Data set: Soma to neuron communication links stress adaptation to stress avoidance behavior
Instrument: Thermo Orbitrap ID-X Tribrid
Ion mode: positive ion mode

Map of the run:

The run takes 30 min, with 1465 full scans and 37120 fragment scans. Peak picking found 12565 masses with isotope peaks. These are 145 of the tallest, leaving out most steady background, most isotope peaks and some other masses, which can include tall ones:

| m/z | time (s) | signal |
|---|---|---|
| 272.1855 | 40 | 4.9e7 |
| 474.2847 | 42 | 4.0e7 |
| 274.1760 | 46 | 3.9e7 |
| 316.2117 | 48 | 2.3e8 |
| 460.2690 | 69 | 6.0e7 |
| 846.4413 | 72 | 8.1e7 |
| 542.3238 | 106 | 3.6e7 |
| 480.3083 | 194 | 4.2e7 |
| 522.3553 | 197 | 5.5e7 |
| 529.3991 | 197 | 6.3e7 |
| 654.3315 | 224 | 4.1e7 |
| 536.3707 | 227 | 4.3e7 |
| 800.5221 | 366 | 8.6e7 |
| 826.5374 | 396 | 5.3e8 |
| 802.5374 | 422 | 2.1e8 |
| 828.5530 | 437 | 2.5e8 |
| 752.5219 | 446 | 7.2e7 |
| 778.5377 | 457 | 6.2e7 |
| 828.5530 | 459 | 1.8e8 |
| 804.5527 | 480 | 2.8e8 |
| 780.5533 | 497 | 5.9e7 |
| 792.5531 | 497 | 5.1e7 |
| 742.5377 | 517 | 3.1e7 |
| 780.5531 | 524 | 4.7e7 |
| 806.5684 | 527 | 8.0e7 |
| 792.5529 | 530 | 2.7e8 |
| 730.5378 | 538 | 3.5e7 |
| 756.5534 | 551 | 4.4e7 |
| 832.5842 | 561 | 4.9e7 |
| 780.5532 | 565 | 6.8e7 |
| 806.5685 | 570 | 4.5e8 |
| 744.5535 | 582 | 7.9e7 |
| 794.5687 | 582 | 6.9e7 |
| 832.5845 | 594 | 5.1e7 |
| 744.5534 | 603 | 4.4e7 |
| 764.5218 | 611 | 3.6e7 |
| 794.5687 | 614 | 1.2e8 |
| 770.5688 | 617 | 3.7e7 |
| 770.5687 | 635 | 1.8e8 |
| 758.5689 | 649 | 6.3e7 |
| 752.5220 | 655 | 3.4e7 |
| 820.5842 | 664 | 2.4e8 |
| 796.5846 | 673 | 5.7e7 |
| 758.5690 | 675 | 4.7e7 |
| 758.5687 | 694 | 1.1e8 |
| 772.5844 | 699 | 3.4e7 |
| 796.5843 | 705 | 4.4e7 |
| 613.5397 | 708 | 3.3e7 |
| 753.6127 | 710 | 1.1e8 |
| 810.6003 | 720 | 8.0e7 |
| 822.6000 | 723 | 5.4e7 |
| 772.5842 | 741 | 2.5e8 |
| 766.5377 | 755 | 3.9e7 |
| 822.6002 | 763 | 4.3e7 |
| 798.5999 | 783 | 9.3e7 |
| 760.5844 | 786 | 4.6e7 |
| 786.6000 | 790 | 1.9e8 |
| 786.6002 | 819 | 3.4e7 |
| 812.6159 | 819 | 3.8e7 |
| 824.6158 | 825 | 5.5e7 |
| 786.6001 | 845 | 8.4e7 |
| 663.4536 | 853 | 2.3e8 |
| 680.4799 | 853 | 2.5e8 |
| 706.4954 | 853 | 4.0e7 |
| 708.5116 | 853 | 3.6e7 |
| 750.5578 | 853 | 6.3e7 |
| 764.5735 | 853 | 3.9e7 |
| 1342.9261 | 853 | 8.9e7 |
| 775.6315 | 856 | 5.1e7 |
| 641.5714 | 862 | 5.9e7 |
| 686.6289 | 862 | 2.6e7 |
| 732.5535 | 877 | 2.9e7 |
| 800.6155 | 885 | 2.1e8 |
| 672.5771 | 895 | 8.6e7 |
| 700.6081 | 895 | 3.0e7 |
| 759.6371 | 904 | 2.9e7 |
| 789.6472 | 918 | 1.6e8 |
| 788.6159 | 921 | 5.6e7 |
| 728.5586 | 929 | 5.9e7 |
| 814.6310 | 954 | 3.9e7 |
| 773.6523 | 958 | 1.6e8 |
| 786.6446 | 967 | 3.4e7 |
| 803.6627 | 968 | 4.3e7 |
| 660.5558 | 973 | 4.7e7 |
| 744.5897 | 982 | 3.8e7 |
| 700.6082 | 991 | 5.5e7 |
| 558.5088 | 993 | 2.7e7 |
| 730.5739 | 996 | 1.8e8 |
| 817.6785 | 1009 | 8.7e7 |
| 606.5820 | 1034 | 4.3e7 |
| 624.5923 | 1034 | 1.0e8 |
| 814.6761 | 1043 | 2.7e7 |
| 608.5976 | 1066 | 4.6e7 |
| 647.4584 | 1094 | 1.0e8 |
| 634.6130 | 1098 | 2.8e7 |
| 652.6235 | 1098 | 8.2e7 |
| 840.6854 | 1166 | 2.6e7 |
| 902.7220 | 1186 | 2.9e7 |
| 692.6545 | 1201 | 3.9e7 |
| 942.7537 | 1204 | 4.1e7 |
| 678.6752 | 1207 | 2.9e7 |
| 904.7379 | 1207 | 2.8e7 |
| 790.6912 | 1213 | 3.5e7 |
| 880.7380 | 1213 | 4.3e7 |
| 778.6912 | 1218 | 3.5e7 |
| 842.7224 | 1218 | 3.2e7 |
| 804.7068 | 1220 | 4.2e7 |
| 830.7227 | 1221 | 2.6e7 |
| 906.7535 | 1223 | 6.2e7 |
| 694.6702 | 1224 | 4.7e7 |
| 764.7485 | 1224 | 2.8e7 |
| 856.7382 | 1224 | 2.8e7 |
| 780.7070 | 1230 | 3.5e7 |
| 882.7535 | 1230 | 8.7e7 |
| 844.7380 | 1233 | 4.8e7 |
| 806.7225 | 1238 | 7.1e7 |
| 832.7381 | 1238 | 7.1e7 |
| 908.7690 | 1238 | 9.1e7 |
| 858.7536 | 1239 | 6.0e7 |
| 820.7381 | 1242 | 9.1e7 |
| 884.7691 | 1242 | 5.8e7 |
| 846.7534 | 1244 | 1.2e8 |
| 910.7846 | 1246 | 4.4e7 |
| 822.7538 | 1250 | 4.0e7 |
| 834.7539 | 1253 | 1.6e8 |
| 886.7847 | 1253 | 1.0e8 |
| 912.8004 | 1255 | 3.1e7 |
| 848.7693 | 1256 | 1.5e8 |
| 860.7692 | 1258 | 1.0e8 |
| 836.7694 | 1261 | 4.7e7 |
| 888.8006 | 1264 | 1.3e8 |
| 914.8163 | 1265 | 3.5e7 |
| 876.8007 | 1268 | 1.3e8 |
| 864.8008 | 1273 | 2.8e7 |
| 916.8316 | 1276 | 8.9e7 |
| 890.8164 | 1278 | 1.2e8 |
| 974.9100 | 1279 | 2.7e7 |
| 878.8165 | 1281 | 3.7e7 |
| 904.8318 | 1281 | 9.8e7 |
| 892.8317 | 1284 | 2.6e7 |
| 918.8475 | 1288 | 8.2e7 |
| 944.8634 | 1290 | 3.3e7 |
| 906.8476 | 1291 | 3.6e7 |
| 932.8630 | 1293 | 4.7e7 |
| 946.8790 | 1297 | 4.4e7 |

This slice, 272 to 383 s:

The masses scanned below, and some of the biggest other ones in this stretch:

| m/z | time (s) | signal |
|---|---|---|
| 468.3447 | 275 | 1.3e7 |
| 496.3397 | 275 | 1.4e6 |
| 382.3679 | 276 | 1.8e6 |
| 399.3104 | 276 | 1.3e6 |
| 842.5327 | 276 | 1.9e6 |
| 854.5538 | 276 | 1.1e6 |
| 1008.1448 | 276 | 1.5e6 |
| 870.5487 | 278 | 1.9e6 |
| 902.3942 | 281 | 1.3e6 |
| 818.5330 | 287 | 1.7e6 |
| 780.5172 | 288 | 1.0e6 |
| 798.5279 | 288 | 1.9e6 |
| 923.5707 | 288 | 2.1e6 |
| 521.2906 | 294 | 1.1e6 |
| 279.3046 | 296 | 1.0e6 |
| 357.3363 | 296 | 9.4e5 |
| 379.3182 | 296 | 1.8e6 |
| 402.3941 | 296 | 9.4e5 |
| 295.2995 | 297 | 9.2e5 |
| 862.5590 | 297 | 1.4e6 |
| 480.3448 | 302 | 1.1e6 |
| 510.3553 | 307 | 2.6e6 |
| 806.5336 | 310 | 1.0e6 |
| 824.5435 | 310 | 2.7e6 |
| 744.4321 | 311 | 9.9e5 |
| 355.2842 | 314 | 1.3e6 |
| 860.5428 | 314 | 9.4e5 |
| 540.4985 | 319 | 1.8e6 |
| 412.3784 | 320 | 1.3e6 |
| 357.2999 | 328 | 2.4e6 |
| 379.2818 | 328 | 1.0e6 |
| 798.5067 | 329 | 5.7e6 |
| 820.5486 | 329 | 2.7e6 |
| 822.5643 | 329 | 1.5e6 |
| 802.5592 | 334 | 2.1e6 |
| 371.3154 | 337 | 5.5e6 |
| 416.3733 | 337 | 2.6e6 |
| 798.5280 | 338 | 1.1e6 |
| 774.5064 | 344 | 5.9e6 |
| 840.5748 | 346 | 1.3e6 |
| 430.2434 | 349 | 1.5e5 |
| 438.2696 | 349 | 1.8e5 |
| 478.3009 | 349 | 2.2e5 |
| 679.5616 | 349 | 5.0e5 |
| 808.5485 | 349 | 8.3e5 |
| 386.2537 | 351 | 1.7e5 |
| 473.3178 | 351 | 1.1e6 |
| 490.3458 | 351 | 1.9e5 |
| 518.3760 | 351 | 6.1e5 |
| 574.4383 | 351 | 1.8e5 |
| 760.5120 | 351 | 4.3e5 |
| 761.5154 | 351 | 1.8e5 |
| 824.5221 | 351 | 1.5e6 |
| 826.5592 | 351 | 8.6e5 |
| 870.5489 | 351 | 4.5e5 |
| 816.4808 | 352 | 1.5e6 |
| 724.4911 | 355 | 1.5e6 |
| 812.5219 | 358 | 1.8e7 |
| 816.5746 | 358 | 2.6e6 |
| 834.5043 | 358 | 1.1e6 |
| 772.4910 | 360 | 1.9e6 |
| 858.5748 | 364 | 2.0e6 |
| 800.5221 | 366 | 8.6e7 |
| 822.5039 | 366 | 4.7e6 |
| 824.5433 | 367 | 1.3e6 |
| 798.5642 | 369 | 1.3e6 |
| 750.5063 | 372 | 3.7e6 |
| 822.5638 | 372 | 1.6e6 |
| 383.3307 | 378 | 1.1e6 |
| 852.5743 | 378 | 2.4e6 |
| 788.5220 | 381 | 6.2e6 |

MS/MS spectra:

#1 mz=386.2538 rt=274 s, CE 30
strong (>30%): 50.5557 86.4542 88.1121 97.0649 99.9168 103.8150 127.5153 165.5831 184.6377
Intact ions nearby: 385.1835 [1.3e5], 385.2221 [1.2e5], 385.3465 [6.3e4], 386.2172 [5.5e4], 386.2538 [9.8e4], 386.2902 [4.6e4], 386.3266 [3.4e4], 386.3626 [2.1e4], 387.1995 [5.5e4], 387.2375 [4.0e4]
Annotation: Best ion formula, uncertain: C20H36NO6+. Some main peaks are unassigned, so the spectrum may be mixed. The spectrum may be mixed.

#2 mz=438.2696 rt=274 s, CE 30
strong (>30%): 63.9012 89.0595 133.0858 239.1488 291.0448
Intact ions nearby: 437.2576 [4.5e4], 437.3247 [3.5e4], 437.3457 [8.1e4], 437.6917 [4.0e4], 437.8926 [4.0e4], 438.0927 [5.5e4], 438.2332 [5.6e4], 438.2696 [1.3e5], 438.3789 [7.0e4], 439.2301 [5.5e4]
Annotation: Best ion formula, uncertain: C20H40NO9+. Another ion of the same compound would help confirm this. The spectrum may be mixed.
Peak formulas, by exact mass: m/z 89.0595 C4H9O2+; m/z 133.0858 C6H13O3+; m/z 239.1488 C10H23O6+ loss of C10H17NO3

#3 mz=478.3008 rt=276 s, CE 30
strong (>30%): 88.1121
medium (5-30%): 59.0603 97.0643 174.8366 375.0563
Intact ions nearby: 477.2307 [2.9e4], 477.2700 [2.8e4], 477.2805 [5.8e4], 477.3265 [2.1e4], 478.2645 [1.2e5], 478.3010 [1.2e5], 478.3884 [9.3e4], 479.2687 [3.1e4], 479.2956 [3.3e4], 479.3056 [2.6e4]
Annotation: Small ions: 97.0643 C6H9O+, 88.1121 C5H14N+, 59.0603 C2H7N2+. No formula scored well. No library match. The spectrum may be mixed.

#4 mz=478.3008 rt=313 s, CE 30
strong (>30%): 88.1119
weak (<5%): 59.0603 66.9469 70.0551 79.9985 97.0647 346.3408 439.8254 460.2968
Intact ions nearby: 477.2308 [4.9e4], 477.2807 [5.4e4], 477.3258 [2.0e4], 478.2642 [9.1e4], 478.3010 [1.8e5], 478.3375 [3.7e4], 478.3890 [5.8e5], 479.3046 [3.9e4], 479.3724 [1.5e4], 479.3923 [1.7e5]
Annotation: Small ions: 88.1119 C5H14N+. Candidate ion formulas, none certain: C23H44NO9+ 0.57. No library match. The spectrum may be mixed.

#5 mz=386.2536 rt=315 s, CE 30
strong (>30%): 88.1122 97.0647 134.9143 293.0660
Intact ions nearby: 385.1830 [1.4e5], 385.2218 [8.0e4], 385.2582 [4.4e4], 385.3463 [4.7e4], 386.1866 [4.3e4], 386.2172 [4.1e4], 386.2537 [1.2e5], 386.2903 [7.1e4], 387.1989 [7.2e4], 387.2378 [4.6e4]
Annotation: Best ion formula, uncertain: C20H36NO6+. The spectrum may be mixed.
Peak formulas, by exact mass: m/z 88.1122 C5H14N+; m/z 97.0647 C6H9O+

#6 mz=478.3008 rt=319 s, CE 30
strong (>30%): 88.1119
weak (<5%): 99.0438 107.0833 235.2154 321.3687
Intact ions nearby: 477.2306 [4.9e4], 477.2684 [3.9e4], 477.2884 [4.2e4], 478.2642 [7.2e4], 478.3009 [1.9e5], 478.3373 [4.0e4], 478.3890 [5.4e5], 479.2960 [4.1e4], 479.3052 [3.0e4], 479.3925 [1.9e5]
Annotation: Small ions: 88.1119 C5H14N+. Candidate ion formulas, none certain: C23H44NO9+ 0.53. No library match. The spectrum may be mixed.

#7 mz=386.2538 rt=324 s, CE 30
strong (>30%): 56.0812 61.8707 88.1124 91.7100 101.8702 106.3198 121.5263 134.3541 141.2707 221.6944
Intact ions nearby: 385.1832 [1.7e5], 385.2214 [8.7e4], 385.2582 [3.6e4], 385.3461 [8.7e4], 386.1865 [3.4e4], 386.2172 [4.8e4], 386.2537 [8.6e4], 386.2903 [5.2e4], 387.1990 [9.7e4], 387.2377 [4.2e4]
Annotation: Best ion formula, uncertain: C20H36NO6+. Some main peaks are unassigned, so the spectrum may be mixed. The spectrum may be mixed.

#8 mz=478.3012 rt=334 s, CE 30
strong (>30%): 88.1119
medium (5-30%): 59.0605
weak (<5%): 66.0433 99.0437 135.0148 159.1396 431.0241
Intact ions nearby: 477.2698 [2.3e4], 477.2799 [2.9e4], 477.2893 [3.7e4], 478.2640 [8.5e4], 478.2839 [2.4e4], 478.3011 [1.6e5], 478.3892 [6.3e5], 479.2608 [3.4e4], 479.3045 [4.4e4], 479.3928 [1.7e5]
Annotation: Small ions: 88.1119 C5H14N+, 59.0605 C2H7N2+. No formula scored well. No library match. The spectrum may be mixed.

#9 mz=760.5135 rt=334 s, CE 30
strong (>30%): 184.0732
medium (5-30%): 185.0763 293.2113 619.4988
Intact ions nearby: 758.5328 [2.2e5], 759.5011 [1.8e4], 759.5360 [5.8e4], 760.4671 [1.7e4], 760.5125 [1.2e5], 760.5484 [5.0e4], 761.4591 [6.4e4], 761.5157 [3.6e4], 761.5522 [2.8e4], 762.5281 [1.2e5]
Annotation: The ion is C40H75NO10P+. Likely class: Glycerophospholipids.
Peak formulas, by exact mass: m/z 184.0732 C5H15NO4P+; m/z 293.2113 C18H29O3+

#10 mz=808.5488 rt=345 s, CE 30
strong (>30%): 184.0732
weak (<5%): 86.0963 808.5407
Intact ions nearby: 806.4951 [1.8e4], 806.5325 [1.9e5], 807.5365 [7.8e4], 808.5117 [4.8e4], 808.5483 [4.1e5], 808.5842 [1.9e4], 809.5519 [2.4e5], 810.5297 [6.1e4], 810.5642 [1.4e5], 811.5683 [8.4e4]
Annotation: Best ion formula, uncertain: C45H79NO9P+.
Peak formulas, by exact mass: m/z 184.0732 C5H15NO4P+; m/z 808.5407 C45H79NO9P+ precursor

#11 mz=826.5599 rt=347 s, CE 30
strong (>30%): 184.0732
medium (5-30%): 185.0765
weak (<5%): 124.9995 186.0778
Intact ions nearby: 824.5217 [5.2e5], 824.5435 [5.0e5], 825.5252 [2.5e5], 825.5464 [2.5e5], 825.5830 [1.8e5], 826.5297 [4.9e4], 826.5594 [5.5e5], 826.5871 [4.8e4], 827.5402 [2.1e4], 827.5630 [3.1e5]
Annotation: Best ion formula, uncertain: C45H81NO10P+. Likely class: Glycerophospholipids.
Possible structures for C45H80NO10P [M+H]+ (probability): 13% CCCCCCCCCCCCCCCCC(=O)OCC(COP(=O)([O-])OCC[N+](C)(C)C)OC(=O)CCCC=CCC1C=CC(=O)C1C=CC(O)CCCCC; 7% CCCCCCCCCCCCCCCCC(=O)OC(COC(=O)CCCC=CCC1C=CC(=O)C1C=CC(O)CCCCC)COP(=O)([O-])OCC[N+](C)(C)C; 80% none of these
Peak formulas, by exact mass: m/z 184.0732 C5H15NO4P+

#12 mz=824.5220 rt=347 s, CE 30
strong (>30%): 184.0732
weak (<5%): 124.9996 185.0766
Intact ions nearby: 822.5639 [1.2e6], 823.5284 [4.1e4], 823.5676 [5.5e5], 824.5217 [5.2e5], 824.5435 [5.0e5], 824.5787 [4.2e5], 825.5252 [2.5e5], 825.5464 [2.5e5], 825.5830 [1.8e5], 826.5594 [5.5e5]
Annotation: Best ion formula, uncertain: C46H76NNaO8P+. Likely class: Glycerophospholipids. This scan alone may not settle the call. The spectrum may be mixed.

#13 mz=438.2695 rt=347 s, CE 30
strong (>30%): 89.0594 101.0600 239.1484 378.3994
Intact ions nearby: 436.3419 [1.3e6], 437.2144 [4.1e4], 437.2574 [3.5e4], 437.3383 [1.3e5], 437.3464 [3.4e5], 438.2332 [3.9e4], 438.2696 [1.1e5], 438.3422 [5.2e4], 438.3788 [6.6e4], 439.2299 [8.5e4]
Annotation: Best ion formula, uncertain: C20H40NO9+. The spectrum may be mixed.
Peak formulas, by exact mass: m/z 89.0594 C4H9O2+; m/z 101.0600 C5H9O2+; m/z 239.1484 C10H23O6+ loss of C10H17NO3

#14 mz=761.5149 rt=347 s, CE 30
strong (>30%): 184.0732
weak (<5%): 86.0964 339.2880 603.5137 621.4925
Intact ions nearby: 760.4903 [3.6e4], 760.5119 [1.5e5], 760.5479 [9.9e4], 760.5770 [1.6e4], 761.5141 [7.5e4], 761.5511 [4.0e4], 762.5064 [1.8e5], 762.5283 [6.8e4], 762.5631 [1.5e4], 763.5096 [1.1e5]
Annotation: Tentatively the lipid PS 34:2 (C40H74NO10P, [M+H]+). What was isolated is the M+1 isotope of that ion.

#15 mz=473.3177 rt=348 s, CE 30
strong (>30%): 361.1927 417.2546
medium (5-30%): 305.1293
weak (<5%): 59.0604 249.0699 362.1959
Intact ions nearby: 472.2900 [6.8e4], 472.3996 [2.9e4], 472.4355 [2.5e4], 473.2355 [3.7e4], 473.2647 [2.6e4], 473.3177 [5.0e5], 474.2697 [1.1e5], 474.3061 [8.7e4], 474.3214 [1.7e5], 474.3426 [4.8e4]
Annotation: Best ion formula, uncertain: C29H46O3P+. Likely class: Benzene and substituted derivatives.
Peak formulas, by exact mass: m/z 305.1293 C17H22O3P+ loss of C12H24; m/z 361.1927 C21H30O3P+ loss of C8H16; m/z 417.2546 C25H38O3P+ loss of C4H8

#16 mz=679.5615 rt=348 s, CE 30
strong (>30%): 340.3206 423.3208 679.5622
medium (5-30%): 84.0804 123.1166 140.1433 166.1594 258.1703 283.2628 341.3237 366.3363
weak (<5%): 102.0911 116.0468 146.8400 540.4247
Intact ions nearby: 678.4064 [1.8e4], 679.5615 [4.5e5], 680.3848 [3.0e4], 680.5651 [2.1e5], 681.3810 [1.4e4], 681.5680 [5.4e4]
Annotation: Ion C40H75N2O6+, likely [M+H]+ of C40H74N2O6; structure open.
Peak formulas, by exact mass: m/z 84.0804 C5H10N+; m/z 123.1166 C9H15+; m/z 140.1433 C9H18N+; m/z 166.1594 C11H20N+; m/z 258.1703 C13H24NO4+; m/z 283.2628 C18H35O2+; m/z 340.3206 C21H42NO2+; m/z 366.3363 C23H44NO2+; m/z 423.3208 C24H43N2O4+; m/z 540.4247 C31H58NO6+ loss of C9H17N; m/z 679.5622 C40H75N2O6+ precursor

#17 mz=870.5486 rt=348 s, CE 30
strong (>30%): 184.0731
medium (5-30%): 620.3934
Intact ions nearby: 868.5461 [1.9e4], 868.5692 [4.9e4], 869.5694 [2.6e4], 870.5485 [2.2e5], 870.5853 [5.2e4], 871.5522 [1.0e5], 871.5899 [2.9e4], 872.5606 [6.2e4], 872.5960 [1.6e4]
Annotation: Best ion formula, uncertain: C46H81NO12P+. This scan alone may not settle the call.
Possible structures for C46H81NO12P [M+H]+ (probability): 9% CCCCCC(O)C=CC1C(=O)CC(O)C1CCCCCCC(=O)OC(COC(=O)CCCCCCCCc1oc(CCC)c(C)c1C)COP(=O)(O)OCC[N+](C)(C)C; 5% CCCCCC(O)C=CC1C(=O)CC(O)C1CCCCCCC(=O)OCC(COP(=O)(O)OCC[N+](C)(C)C)OC(=O)CCCCCCCCc1oc(CCC)c(C)c1C; 86% none of these
Peak formulas, by exact mass: m/z 184.0731 C5H15NO4P+

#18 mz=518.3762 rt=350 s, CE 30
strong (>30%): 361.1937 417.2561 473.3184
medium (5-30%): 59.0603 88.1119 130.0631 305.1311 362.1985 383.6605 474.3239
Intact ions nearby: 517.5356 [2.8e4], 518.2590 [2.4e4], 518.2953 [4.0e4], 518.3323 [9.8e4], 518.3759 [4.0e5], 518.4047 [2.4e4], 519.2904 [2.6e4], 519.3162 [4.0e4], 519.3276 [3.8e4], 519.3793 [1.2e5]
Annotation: Precursor loses C2H7N to 473.3184. Small ions: 88.1119 C5H14N+, 59.0603 C2H7N2+. Candidate ion formulas, none certain: C30H52N3O2S+ 0.09. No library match.

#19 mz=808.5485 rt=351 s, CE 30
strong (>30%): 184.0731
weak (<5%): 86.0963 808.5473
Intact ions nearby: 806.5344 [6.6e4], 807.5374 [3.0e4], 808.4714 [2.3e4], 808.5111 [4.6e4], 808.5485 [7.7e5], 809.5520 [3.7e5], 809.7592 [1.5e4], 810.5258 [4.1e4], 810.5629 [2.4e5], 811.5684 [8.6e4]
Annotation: Best ion formula, uncertain: C45H79NO9P+.
Peak formulas, by exact mass: m/z 184.0731 C5H15NO4P+; m/z 808.5473 C45H79NO9P+ precursor

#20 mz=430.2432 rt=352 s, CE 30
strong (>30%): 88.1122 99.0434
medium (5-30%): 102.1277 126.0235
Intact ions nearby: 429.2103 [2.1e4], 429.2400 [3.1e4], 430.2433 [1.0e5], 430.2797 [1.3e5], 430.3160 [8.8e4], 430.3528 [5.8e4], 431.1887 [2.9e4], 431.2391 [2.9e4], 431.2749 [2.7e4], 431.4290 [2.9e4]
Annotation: Best ion formula, uncertain: C21H36NO8+. Another ion of the same compound would help confirm this. The spectrum may be mixed.
Peak formulas, by exact mass: m/z 88.1122 C5H14N+; m/z 99.0434 C5H7O2+; m/z 102.1277 C6H16N+

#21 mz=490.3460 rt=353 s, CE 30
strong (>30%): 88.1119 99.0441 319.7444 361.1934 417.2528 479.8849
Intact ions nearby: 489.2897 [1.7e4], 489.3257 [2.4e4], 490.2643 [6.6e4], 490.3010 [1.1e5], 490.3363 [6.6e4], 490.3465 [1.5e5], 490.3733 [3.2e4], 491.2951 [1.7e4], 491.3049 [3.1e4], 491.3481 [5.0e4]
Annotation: Best ion formula, uncertain: C29H49NO3P+. Another ion of the same compound would help confirm this. The spectrum may be mixed.

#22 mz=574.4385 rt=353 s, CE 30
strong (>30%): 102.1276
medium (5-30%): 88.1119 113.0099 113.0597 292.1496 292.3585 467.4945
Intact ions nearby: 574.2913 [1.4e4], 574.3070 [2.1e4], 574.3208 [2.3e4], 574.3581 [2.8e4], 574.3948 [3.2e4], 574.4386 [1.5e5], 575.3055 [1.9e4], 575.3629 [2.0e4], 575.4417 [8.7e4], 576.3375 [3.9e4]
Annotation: Small ions: 113.0597 C6H9O2+, 102.1276 C6H16N+, 88.1119 C5H14N+. No formula scored well. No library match.

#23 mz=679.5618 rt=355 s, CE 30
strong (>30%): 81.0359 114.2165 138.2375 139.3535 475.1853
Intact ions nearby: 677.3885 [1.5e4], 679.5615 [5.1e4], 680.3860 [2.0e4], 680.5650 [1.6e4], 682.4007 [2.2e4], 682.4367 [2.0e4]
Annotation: Best ion formula, uncertain: C40H75N2O6+. This scan alone may not settle the call. Some main peaks are unassigned, so the spectrum may be mixed.

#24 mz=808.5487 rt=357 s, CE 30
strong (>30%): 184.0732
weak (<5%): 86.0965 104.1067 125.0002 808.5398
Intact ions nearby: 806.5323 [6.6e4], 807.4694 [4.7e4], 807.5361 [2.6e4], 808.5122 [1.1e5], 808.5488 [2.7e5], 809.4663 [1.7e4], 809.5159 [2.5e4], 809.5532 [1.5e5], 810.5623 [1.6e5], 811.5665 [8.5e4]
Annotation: Best ion formula, uncertain: C45H79NO9P+.
Peak formulas, by exact mass: m/z 184.0732 C5H15NO4P+; m/z 808.5398 C45H79NO9P+ precursor

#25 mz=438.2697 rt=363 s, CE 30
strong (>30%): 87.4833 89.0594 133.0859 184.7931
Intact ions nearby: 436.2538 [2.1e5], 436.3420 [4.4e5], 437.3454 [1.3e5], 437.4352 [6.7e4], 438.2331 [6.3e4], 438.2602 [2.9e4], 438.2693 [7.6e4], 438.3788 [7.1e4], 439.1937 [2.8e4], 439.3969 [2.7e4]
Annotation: Best ion formula, uncertain: C20H40NO9+. This scan alone may not settle the call. The spectrum may be mixed.
Peak formulas, by exact mass: m/z 89.0594 C4H9O2+; m/z 133.0859 C6H13O3+

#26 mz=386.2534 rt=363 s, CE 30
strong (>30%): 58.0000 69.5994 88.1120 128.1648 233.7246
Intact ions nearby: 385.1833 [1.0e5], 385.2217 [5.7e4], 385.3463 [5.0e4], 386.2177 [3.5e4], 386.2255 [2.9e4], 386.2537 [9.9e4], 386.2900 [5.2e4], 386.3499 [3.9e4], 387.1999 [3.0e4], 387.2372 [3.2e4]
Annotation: Best ion formula, uncertain: C20H36NO6+. Some main peaks are unassigned, so the spectrum may be mixed. The spectrum may be mixed.

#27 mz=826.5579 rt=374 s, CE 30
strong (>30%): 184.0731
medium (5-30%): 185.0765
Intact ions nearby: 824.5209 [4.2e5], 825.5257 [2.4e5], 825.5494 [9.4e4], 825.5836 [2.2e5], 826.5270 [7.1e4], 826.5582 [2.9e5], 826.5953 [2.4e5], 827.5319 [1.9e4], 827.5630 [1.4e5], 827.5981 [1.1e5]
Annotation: Best ion formula, uncertain: C45H81NO10P+. Likely class: Glycerophospholipids. The spectrum may be mixed.
Possible structures for C45H80NO10P [M+H]+ (probability): 13% CCCCCCCCCCCCCCCCC(=O)OCC(COP(=O)([O-])OCC[N+](C)(C)C)OC(=O)CCCC=CCC1C=CC(=O)C1C=CC(O)CCCCC; 7% CCCCCCCCCCCCCCCCC(=O)OC(COC(=O)CCCC=CCC1C=CC(=O)C1C=CC(O)CCCCC)COP(=O)([O-])OCC[N+](C)(C)C; 80% none of these
Peak formulas, by exact mass: m/z 184.0731 C5H15NO4P+

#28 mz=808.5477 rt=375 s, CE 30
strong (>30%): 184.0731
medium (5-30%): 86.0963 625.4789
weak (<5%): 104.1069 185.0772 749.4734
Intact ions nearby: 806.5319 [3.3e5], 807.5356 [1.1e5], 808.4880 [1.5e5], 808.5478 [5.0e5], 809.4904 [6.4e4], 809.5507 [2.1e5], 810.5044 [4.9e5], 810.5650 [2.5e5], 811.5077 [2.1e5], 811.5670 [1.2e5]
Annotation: Best ion formula, uncertain: C45H79NO9P+.
Peak formulas, by exact mass: m/z 86.0963 C5H12N+; m/z 184.0731 C5H15NO4P+; m/z 625.4789 C33H70O8P+ loss of C12H9NO; m/z 749.4734 C42H70O9P+ loss of C3H9N

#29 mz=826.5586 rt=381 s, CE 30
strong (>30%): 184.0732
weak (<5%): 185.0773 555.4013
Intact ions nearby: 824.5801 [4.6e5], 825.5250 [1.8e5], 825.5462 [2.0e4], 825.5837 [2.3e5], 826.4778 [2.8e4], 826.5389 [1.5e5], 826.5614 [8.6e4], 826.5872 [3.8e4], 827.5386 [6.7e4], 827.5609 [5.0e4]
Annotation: Best ion formula, uncertain: C45H81NO10P+. Likely class: Glycerophospholipids. The spectrum may be mixed.
Possible structures for C45H80NO10P [M+H]+ (probability): 13% CCCCCCCCCCCCCCCCC(=O)OCC(COP(=O)([O-])OCC[N+](C)(C)C)OC(=O)CCCC=CCC1C=CC(=O)C1C=CC(O)CCCCC; 7% CCCCCCCCCCCCCCCCC(=O)OC(COC(=O)CCCC=CCC1C=CC(=O)C1C=CC(O)CCCCC)COP(=O)([O-])OCC[N+](C)(C)C; 80% none of these
Peak formulas, by exact mass: m/z 184.0732 C5H15NO4P+

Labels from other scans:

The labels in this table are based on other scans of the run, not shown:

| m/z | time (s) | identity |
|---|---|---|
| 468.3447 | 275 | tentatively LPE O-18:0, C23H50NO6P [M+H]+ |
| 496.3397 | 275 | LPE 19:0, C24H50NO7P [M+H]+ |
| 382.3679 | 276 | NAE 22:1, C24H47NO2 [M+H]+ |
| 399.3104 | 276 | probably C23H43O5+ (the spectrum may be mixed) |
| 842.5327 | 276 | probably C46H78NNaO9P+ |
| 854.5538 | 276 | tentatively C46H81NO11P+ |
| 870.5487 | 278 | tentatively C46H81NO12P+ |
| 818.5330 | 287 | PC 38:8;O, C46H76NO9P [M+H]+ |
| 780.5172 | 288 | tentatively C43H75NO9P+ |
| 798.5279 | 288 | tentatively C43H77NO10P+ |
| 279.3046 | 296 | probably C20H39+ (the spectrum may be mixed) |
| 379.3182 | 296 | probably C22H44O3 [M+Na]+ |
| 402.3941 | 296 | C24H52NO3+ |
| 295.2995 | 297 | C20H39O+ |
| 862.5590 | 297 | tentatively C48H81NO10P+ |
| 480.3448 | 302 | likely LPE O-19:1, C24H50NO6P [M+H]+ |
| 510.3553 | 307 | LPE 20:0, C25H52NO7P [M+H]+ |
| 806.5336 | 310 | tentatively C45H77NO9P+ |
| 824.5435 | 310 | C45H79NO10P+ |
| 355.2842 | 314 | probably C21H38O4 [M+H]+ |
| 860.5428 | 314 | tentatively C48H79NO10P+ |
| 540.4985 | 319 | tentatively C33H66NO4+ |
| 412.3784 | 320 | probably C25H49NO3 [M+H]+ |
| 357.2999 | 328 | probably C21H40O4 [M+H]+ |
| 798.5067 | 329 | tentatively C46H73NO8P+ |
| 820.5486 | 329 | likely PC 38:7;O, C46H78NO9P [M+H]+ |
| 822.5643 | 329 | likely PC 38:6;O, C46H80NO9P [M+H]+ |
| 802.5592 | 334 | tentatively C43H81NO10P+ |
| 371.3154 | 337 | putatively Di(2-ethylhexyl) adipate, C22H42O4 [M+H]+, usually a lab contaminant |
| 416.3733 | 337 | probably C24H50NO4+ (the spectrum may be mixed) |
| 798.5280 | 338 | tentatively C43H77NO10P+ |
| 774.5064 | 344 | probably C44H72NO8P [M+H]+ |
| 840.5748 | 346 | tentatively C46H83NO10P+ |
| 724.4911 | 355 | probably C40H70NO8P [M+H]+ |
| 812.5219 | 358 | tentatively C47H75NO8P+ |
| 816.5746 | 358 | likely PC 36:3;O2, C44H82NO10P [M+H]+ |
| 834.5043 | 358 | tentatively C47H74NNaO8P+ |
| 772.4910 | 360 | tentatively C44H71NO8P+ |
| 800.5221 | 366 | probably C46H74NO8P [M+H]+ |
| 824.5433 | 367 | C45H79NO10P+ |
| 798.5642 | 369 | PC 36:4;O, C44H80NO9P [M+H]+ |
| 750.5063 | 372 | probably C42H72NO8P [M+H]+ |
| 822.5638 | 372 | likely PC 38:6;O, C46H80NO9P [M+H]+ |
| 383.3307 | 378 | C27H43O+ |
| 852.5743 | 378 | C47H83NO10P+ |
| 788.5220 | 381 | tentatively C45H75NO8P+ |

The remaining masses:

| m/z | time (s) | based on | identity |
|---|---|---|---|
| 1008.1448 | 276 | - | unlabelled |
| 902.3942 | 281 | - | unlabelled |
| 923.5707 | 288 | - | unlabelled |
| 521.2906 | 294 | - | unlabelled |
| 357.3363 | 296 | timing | probably [M+H]+ of the molecule that gives 379.3182 (C22H44O3) |
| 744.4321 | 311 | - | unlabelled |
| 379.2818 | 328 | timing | probably [M+Na]+ of the molecule that gives 357.2999 (C21H40O4) |
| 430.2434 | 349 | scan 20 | tentatively C21H36NO8+ (the spectrum may be mixed) |
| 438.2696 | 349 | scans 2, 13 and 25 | tentatively C20H40NO9+ (the spectrum may be mixed) |
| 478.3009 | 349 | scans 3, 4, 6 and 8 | unlabelled |
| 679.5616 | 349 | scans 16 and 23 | probably C40H74N2O6 [M+H]+ |
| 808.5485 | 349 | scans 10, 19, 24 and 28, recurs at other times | tentatively C45H79NO9P+ (perhaps background, or a peak's tail) |
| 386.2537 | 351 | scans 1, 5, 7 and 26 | tentatively C20H36NO6+ (the spectrum may be mixed) |
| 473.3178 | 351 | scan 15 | tentatively C29H46O3P+ |
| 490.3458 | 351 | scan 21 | tentatively C29H49NO3P+ (the spectrum may be mixed) |
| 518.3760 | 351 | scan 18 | unlabelled |
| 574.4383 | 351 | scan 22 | unlabelled |
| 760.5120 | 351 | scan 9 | C40H75NO10P+ |
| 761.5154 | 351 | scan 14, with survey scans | probably an isotope peak of 760.5120 |
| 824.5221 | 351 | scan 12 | tentatively C46H76NNaO8P+ (the spectrum may be mixed) |
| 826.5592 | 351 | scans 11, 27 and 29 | tentatively C45H81NO10P+ |
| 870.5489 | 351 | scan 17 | tentatively C46H81NO12P+ |
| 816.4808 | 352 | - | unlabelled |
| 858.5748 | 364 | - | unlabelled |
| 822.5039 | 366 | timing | probably [M+Na]+ of the molecule that gives 800.5221 (C46H74NO8P) |

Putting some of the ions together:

- At 296 s, 2 masses probably come from one molecule, C22H44O3: 379.3182 [M+Na]+ and 357.3363 [M+H]+.
- At 328 s, 2 masses probably come from one molecule, C21H40O4: 357.2999 [M+H]+ and 379.2818 [M+Na]+.
- At 366 s, 2 masses probably come from one molecule, C46H74NO8P: 800.5221 [M+H]+ and 822.5039 [M+Na]+.